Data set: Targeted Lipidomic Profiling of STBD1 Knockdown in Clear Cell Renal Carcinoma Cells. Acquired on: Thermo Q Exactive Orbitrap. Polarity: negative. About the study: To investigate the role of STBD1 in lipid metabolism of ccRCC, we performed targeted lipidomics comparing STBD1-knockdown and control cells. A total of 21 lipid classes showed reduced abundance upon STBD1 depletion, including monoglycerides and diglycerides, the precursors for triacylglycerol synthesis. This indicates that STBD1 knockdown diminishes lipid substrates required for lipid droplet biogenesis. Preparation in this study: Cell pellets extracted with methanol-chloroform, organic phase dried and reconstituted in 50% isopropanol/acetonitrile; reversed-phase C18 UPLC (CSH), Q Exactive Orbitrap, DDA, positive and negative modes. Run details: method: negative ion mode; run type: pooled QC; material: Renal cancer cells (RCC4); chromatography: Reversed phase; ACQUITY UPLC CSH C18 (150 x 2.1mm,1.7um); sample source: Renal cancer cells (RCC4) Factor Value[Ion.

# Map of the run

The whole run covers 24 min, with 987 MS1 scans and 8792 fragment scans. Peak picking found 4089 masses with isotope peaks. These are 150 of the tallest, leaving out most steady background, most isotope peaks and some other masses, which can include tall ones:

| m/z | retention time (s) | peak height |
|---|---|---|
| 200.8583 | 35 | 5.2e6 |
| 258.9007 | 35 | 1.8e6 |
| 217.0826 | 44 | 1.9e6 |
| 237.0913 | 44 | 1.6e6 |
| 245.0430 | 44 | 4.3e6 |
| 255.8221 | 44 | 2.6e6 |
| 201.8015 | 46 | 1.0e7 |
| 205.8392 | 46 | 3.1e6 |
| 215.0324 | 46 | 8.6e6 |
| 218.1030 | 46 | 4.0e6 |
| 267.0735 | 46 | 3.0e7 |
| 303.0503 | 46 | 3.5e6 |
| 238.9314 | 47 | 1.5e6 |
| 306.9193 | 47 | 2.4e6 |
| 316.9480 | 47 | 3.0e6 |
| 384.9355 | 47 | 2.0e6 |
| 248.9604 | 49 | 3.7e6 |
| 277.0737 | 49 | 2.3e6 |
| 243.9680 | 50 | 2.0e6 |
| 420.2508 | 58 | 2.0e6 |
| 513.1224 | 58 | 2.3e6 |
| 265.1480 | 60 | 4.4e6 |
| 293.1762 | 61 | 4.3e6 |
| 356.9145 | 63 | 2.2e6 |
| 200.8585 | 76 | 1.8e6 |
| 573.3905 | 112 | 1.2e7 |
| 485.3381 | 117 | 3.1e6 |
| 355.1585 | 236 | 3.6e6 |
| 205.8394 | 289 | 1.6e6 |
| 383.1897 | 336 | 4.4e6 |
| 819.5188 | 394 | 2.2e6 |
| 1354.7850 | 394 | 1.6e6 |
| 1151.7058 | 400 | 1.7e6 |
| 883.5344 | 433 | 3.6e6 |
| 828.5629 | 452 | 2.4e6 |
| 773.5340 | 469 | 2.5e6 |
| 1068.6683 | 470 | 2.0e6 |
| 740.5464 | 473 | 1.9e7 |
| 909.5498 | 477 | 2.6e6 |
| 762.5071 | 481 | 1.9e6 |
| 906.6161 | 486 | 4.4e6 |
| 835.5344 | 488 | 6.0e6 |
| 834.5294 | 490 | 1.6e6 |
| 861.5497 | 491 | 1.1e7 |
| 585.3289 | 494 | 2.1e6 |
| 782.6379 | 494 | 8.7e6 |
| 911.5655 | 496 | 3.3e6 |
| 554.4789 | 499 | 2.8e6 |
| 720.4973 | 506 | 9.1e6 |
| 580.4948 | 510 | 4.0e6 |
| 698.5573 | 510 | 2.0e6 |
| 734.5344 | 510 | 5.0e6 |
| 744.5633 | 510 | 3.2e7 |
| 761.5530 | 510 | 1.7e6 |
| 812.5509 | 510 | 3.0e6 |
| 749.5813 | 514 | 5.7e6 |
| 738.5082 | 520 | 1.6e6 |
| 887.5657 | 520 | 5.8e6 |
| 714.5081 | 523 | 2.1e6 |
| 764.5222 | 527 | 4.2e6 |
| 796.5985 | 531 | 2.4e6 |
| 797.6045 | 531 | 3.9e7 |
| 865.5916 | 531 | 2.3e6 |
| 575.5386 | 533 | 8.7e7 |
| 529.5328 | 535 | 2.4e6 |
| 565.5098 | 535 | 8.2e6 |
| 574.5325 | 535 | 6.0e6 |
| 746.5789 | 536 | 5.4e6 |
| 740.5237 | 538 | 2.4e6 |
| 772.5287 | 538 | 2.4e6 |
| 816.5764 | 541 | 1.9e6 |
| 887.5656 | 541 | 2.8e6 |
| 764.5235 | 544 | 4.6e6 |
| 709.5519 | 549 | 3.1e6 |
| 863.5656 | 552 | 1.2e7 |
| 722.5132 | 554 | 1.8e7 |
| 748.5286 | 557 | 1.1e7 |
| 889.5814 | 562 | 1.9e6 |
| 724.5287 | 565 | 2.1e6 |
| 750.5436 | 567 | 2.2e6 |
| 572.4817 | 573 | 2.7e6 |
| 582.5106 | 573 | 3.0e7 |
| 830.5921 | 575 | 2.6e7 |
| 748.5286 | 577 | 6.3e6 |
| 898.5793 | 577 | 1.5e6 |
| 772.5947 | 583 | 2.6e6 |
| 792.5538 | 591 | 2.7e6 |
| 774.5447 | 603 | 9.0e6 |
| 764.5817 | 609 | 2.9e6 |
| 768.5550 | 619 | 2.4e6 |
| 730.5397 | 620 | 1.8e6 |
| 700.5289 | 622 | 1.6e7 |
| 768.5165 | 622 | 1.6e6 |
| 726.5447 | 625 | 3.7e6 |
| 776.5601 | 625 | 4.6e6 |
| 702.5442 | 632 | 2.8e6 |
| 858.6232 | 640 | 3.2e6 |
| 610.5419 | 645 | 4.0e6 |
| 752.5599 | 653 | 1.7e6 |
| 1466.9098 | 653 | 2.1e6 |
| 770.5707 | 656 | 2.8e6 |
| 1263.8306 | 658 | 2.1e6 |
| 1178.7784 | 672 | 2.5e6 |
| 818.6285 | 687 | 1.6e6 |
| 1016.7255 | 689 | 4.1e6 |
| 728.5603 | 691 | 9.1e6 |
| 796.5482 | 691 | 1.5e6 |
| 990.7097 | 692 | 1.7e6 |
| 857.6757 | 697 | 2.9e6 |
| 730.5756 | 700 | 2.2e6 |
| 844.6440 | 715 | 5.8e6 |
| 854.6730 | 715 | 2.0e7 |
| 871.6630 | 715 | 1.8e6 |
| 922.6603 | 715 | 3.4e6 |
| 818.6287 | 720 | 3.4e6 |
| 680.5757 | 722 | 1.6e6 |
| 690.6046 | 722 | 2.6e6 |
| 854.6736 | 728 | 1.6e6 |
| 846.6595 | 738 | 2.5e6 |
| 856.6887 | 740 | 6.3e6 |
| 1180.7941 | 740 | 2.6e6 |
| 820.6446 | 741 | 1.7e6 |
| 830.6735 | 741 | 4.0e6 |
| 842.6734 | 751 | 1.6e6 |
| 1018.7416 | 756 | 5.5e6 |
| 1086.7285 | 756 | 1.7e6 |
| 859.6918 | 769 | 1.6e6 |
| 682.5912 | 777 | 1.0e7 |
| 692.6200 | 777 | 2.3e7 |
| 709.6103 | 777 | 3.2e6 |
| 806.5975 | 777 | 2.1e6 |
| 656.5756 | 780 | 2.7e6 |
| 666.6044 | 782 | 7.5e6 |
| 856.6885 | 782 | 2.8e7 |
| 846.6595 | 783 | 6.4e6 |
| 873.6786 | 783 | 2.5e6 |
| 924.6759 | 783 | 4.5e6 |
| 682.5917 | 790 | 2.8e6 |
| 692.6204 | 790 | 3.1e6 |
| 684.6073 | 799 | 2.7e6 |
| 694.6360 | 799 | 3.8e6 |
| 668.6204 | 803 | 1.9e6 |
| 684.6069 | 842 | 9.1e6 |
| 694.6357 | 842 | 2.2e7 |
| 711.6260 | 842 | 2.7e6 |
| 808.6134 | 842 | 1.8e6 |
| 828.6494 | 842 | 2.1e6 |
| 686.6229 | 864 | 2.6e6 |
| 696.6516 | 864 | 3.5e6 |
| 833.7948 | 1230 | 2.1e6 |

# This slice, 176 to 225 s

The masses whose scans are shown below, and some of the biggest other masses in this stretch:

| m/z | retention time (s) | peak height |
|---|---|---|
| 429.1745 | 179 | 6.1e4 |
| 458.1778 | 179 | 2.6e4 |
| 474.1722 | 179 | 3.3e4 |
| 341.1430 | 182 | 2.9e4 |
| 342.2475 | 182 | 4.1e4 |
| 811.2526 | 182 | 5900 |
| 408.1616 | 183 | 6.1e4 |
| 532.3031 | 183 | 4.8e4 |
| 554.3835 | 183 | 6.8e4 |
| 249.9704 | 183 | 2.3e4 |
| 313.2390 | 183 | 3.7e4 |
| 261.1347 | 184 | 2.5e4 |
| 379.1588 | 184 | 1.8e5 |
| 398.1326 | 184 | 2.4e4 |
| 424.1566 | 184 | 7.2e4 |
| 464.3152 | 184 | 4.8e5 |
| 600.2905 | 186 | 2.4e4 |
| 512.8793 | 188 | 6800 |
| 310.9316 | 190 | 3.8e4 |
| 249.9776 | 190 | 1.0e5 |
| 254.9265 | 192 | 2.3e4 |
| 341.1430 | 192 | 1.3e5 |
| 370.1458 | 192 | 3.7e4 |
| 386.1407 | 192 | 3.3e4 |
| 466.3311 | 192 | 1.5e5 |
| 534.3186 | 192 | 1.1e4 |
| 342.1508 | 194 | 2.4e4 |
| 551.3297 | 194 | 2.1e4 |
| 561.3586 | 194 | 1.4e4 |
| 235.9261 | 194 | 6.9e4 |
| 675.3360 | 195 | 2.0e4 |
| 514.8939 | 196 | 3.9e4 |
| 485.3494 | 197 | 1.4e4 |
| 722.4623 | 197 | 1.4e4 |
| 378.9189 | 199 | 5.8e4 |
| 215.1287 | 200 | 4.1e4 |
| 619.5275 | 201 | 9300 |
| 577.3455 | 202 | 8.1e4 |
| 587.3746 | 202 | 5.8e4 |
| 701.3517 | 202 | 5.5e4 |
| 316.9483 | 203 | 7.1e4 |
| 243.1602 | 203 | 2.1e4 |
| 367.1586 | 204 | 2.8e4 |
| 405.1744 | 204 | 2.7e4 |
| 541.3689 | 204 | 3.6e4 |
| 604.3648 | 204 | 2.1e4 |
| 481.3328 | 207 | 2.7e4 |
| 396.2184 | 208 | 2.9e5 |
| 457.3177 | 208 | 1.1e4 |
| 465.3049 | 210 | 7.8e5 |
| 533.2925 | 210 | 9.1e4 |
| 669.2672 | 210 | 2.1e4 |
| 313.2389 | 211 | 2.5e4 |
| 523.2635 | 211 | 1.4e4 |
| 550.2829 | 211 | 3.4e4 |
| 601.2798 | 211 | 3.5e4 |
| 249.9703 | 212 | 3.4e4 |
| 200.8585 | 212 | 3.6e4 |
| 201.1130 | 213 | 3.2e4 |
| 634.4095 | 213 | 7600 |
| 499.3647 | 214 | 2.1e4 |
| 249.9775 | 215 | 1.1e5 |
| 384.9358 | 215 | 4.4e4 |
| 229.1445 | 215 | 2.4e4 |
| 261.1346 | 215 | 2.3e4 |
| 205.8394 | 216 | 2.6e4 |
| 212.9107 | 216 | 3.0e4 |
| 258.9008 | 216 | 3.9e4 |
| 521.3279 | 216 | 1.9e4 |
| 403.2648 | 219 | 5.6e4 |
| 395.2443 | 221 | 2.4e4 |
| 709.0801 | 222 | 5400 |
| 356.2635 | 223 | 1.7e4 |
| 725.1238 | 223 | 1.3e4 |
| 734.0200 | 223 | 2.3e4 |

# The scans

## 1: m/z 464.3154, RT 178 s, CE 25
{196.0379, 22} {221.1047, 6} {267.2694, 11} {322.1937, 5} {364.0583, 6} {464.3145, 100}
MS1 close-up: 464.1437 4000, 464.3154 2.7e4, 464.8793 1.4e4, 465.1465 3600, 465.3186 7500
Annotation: Tentatively the lipid LPE O-18:1 (C23H48NO6P, [M-H]-). This scan alone may not settle the call.
Peaks: 196.0379 = C5H11NO5P- | 221.1047 = C12H15NO3-• | 267.2694 = C18H35O- | 464.3145 = C23H47NO6P- precursor

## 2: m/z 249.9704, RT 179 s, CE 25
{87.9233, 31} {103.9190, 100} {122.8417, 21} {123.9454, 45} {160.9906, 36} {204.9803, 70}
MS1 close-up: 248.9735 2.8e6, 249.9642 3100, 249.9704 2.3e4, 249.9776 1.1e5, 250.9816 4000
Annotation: Reads as inorganic or metal-containing ion. The spectrum may be mixed.

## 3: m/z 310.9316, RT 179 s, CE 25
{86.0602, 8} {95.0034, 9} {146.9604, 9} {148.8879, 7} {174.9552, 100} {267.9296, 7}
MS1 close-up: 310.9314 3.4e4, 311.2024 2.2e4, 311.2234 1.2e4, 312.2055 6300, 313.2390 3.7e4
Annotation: Reads as inorganic or metal-containing ion. The spectrum may be mixed.

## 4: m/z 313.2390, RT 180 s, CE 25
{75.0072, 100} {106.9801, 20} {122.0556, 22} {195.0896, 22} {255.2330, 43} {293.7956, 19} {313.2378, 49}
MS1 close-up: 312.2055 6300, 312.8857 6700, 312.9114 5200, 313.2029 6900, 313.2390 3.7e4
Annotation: Tentative composition C18H33O4-. This scan alone may not settle the call. Much of the strong signal is not assigned to this ion.

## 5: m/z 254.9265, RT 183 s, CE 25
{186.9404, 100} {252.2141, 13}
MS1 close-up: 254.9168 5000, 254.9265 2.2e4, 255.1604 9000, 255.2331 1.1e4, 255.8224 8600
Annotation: Reads as inorganic or metal-containing ion. This scan alone may not settle the call. The spectrum may be mixed.

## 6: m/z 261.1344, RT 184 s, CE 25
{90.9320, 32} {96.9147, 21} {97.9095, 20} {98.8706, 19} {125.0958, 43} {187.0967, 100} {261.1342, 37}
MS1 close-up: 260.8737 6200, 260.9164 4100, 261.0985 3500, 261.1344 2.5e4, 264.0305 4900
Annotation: Tentative composition C12H21O6-.

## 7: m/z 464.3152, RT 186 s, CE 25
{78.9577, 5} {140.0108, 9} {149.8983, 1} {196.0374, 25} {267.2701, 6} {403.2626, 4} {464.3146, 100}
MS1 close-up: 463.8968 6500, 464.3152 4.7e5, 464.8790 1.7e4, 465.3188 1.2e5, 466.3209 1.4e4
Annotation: The ion is C23H47NO6P-. Class: Glycerophospholipids.
Peaks: 196.0374 = C5H11NO5P- | 267.2701 = C18H35O- | 403.2626 = C21H40O5P- (C2H7NO lost) | 464.3146 = C23H47NO6P- precursor

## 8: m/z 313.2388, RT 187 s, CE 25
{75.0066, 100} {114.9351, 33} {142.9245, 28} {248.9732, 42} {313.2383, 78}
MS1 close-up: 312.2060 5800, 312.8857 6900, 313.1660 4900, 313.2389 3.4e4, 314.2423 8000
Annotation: Tentative composition C18H33O4-. This scan alone may not settle the call. Much of the strong signal is not assigned to this ion.

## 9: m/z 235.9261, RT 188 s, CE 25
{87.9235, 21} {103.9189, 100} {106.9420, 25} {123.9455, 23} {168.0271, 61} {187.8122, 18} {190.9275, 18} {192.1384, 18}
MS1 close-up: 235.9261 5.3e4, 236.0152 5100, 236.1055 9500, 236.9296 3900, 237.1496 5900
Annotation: Reads as inorganic or metal-containing ion.

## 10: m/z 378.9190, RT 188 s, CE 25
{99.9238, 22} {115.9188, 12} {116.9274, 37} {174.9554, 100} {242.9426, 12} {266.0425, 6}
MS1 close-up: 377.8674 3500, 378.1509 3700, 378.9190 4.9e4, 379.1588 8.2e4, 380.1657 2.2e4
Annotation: Reads as inorganic or metal-containing ion. This scan alone may not settle the call. The spectrum may be mixed.

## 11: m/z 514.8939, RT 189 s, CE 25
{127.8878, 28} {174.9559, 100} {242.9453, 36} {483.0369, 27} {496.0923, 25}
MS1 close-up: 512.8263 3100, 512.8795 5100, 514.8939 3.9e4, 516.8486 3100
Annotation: Reads as inorganic or metal-containing ion.

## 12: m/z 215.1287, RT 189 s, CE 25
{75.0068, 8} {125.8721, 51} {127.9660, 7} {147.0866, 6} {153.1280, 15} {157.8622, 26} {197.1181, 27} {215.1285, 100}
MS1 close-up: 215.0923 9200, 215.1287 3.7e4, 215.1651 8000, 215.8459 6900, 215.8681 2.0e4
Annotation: Likely formula C11H20O4 ([M-H]-, ion C11H19O4-).

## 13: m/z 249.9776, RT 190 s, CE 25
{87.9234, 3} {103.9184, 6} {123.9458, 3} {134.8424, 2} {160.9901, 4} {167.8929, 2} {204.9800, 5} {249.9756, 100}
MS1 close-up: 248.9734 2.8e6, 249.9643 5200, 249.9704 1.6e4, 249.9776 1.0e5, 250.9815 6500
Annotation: Reads as inorganic or metal-containing ion.

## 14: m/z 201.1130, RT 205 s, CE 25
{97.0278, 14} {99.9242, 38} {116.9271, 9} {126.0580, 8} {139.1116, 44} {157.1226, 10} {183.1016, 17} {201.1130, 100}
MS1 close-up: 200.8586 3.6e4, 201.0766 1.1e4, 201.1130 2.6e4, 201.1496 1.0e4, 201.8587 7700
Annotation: Tentative composition C10H17O4-. This scan alone may not settle the call. The spectrum may be mixed.

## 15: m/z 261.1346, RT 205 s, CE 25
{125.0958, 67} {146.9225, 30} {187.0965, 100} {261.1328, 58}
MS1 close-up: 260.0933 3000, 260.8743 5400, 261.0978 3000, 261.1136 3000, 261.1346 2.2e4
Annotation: Tentative composition C12H21O6-. This scan alone may not settle the call.

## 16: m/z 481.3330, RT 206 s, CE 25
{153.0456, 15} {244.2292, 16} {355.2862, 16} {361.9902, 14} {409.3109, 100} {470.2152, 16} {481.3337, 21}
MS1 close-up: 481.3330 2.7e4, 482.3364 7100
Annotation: Ranked ion formulas (unconfirmed): C31H45O4-, score 0.63. Top candidate: [M-H]- of C31H46O4. If C31H45O4-: fragment formulas: 409.3109 C28H41O2-, 355.2862 C21H39O4-. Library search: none.

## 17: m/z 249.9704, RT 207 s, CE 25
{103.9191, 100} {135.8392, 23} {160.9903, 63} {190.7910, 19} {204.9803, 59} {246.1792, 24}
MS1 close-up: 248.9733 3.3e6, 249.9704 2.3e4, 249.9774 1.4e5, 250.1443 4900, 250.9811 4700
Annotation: Reads as inorganic or metal-containing ion. This scan alone may not settle the call. The spectrum may be mixed.

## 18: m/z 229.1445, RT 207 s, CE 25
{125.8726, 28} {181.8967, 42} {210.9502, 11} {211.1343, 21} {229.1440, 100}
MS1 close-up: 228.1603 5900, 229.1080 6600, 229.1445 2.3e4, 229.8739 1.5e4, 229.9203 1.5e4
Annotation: The ion is C12H21O4-.

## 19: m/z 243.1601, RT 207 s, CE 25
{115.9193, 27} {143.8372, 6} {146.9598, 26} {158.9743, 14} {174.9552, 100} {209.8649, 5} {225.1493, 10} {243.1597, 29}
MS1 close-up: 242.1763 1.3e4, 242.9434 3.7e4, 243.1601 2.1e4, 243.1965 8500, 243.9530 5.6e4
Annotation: Tentative composition C13H23O4-. Much of the strong signal is not assigned to this ion. The spectrum may be mixed.

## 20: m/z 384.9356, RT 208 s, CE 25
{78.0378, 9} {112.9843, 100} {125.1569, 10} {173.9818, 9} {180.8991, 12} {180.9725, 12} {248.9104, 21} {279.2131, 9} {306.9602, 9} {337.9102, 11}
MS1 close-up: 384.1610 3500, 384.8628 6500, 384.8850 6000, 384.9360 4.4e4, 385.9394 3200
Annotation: Likely salt cluster ion: C6O6F9Na2-.

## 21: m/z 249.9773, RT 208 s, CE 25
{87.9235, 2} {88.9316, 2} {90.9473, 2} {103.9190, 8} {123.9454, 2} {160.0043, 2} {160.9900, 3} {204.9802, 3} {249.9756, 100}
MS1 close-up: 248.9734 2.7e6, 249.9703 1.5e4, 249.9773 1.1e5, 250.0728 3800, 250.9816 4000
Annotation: Reads as inorganic or metal-containing ion.

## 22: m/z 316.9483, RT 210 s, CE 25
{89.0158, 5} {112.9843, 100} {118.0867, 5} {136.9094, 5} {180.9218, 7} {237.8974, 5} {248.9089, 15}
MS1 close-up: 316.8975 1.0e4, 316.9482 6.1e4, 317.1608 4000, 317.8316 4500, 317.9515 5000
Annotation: Reads as inorganic or metal-containing ion.

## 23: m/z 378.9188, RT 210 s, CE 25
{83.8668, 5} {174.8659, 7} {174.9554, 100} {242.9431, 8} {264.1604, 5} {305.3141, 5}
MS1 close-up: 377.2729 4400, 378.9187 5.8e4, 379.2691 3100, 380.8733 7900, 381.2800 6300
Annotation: Reads as inorganic or metal-containing ion.

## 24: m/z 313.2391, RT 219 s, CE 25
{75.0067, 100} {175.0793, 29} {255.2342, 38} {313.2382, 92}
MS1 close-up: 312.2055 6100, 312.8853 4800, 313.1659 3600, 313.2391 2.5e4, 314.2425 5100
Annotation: Tentative composition C18H33O4-. This scan alone may not settle the call.

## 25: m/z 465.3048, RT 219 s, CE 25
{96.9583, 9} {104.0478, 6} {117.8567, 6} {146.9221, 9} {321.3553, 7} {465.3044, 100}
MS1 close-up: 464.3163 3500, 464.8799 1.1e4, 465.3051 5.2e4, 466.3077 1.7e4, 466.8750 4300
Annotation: Tentative composition C27H45O4S-.

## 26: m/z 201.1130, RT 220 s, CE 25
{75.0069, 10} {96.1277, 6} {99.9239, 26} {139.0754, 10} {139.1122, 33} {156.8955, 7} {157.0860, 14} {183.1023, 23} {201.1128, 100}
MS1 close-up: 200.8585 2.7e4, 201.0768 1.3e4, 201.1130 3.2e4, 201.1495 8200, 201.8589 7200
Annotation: Tentative composition C10H17O4-. This scan alone may not settle the call. The spectrum may be mixed.

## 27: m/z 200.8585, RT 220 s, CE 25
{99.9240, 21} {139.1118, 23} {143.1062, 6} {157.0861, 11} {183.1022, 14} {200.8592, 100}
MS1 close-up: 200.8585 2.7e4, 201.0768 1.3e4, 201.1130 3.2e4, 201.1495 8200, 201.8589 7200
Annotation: Reads as inorganic or metal-containing ion. This scan alone may not settle the call. The spectrum may be mixed.

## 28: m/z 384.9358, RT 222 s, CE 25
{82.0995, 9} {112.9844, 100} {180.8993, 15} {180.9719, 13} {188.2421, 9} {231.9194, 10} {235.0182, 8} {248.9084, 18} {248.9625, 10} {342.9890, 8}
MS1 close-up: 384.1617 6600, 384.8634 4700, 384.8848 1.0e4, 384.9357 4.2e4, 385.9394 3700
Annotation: Reads as inorganic or metal-containing ion.

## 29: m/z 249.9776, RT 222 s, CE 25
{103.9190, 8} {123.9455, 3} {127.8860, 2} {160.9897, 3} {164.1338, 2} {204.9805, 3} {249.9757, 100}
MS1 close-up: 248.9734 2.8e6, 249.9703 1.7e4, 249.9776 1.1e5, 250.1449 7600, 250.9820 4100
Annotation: Reads as inorganic or metal-containing ion.

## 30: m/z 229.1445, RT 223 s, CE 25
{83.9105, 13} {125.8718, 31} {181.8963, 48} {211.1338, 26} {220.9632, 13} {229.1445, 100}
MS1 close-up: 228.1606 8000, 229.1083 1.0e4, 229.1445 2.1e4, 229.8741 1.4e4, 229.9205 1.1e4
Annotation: Likely formula C12H22O4 ([M-H]-, ion C12H21O4-).

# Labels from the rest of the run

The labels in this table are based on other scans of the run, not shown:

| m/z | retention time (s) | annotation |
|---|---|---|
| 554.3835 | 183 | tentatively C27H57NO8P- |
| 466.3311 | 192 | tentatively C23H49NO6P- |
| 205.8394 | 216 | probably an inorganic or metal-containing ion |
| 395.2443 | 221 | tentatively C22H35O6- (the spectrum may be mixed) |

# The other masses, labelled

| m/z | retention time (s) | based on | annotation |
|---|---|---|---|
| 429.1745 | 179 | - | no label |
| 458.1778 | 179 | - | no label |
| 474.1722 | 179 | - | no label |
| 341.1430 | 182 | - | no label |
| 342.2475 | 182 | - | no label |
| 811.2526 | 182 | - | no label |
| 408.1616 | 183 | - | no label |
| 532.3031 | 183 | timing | probably [M-H+HCOONa]- of the molecule that gives 464.3152 (tentatively LPE O-18:1) |
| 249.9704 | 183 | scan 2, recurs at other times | probably an inorganic or metal-containing ion (perhaps background, or a peak's tail) |
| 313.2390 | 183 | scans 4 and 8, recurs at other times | tentatively C18H33O4- (the spectrum may be mixed) (perhaps background, or a peak's tail) |
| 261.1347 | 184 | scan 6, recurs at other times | tentatively C12H21O6- (perhaps background, or a peak's tail) |
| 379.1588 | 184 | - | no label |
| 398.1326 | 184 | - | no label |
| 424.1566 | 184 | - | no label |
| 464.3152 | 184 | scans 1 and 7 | tentatively LPE O-18:1, C23H48NO6P [M-H]- |
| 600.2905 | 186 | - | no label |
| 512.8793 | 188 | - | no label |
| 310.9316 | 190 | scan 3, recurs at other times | probably an inorganic or metal-containing ion (perhaps background, or a peak's tail) |
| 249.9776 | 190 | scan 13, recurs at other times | probably an inorganic or metal-containing ion (perhaps background, or a peak's tail) |
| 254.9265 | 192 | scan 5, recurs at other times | probably an inorganic or metal-containing ion (perhaps background, or a peak's tail) |
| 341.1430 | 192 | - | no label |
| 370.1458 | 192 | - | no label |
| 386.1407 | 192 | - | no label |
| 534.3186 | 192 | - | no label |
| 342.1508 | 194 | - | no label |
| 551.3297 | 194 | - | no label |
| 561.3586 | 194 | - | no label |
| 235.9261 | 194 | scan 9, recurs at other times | probably an inorganic or metal-containing ion (perhaps background, or a peak's tail) |
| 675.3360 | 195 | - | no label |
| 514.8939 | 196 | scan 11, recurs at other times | probably an inorganic or metal-containing ion (perhaps background, or a peak's tail) |
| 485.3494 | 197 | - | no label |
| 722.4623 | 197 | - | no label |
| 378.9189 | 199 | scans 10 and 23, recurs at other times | probably an inorganic or metal-containing ion (perhaps background, or a peak's tail) |
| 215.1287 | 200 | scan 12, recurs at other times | probably C11H20O4 [M-H]- (perhaps background, or a peak's tail) |
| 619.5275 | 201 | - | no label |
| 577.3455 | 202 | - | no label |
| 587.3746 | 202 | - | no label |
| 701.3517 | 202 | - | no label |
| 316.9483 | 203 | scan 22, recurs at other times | probably an inorganic or metal-containing ion (perhaps background, or a peak's tail) |
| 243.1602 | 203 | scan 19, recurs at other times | tentatively C13H23O4- (the spectrum may be mixed) (perhaps background, or a peak's tail) |
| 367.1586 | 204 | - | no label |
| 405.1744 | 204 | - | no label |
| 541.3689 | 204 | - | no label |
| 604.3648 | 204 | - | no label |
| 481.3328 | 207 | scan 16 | no label |
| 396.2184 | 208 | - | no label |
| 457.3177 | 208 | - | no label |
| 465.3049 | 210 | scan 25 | tentatively C27H45O4S- |
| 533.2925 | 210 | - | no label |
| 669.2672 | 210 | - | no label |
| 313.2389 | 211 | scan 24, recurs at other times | tentatively C18H33O4- (perhaps background, or a peak's tail) |
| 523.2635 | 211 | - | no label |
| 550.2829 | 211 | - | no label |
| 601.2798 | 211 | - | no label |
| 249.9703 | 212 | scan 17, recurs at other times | probably an inorganic or metal-containing ion (perhaps background, or a peak's tail) |
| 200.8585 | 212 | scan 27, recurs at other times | probably an inorganic or metal-containing ion (perhaps background, or a peak's tail) |
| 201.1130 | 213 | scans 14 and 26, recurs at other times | tentatively C10H17O4- (the spectrum may be mixed) (perhaps background, or a peak's tail) |
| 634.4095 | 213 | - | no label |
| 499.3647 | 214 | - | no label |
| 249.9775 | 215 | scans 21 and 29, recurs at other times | probably an inorganic or metal-containing ion (perhaps background, or a peak's tail) |
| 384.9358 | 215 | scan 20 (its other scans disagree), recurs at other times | probably a salt cluster ion (perhaps background, or a peak's tail) |
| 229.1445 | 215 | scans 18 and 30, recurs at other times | probably C12H22O4 [M-H]- (perhaps background, or a peak's tail) |
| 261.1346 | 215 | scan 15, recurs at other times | tentatively C12H21O6- (perhaps background, or a peak's tail) |
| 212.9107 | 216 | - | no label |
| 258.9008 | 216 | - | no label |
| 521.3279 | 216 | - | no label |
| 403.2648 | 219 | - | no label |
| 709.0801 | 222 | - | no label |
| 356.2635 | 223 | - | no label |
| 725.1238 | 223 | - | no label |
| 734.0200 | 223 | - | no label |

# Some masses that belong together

- At 184 s, 2 masses probably come from one molecule, tentatively LPE O-18:1 (C23H48NO6P): 464.3152 [M-H]- and 532.3031 [M-H+HCOONa]-.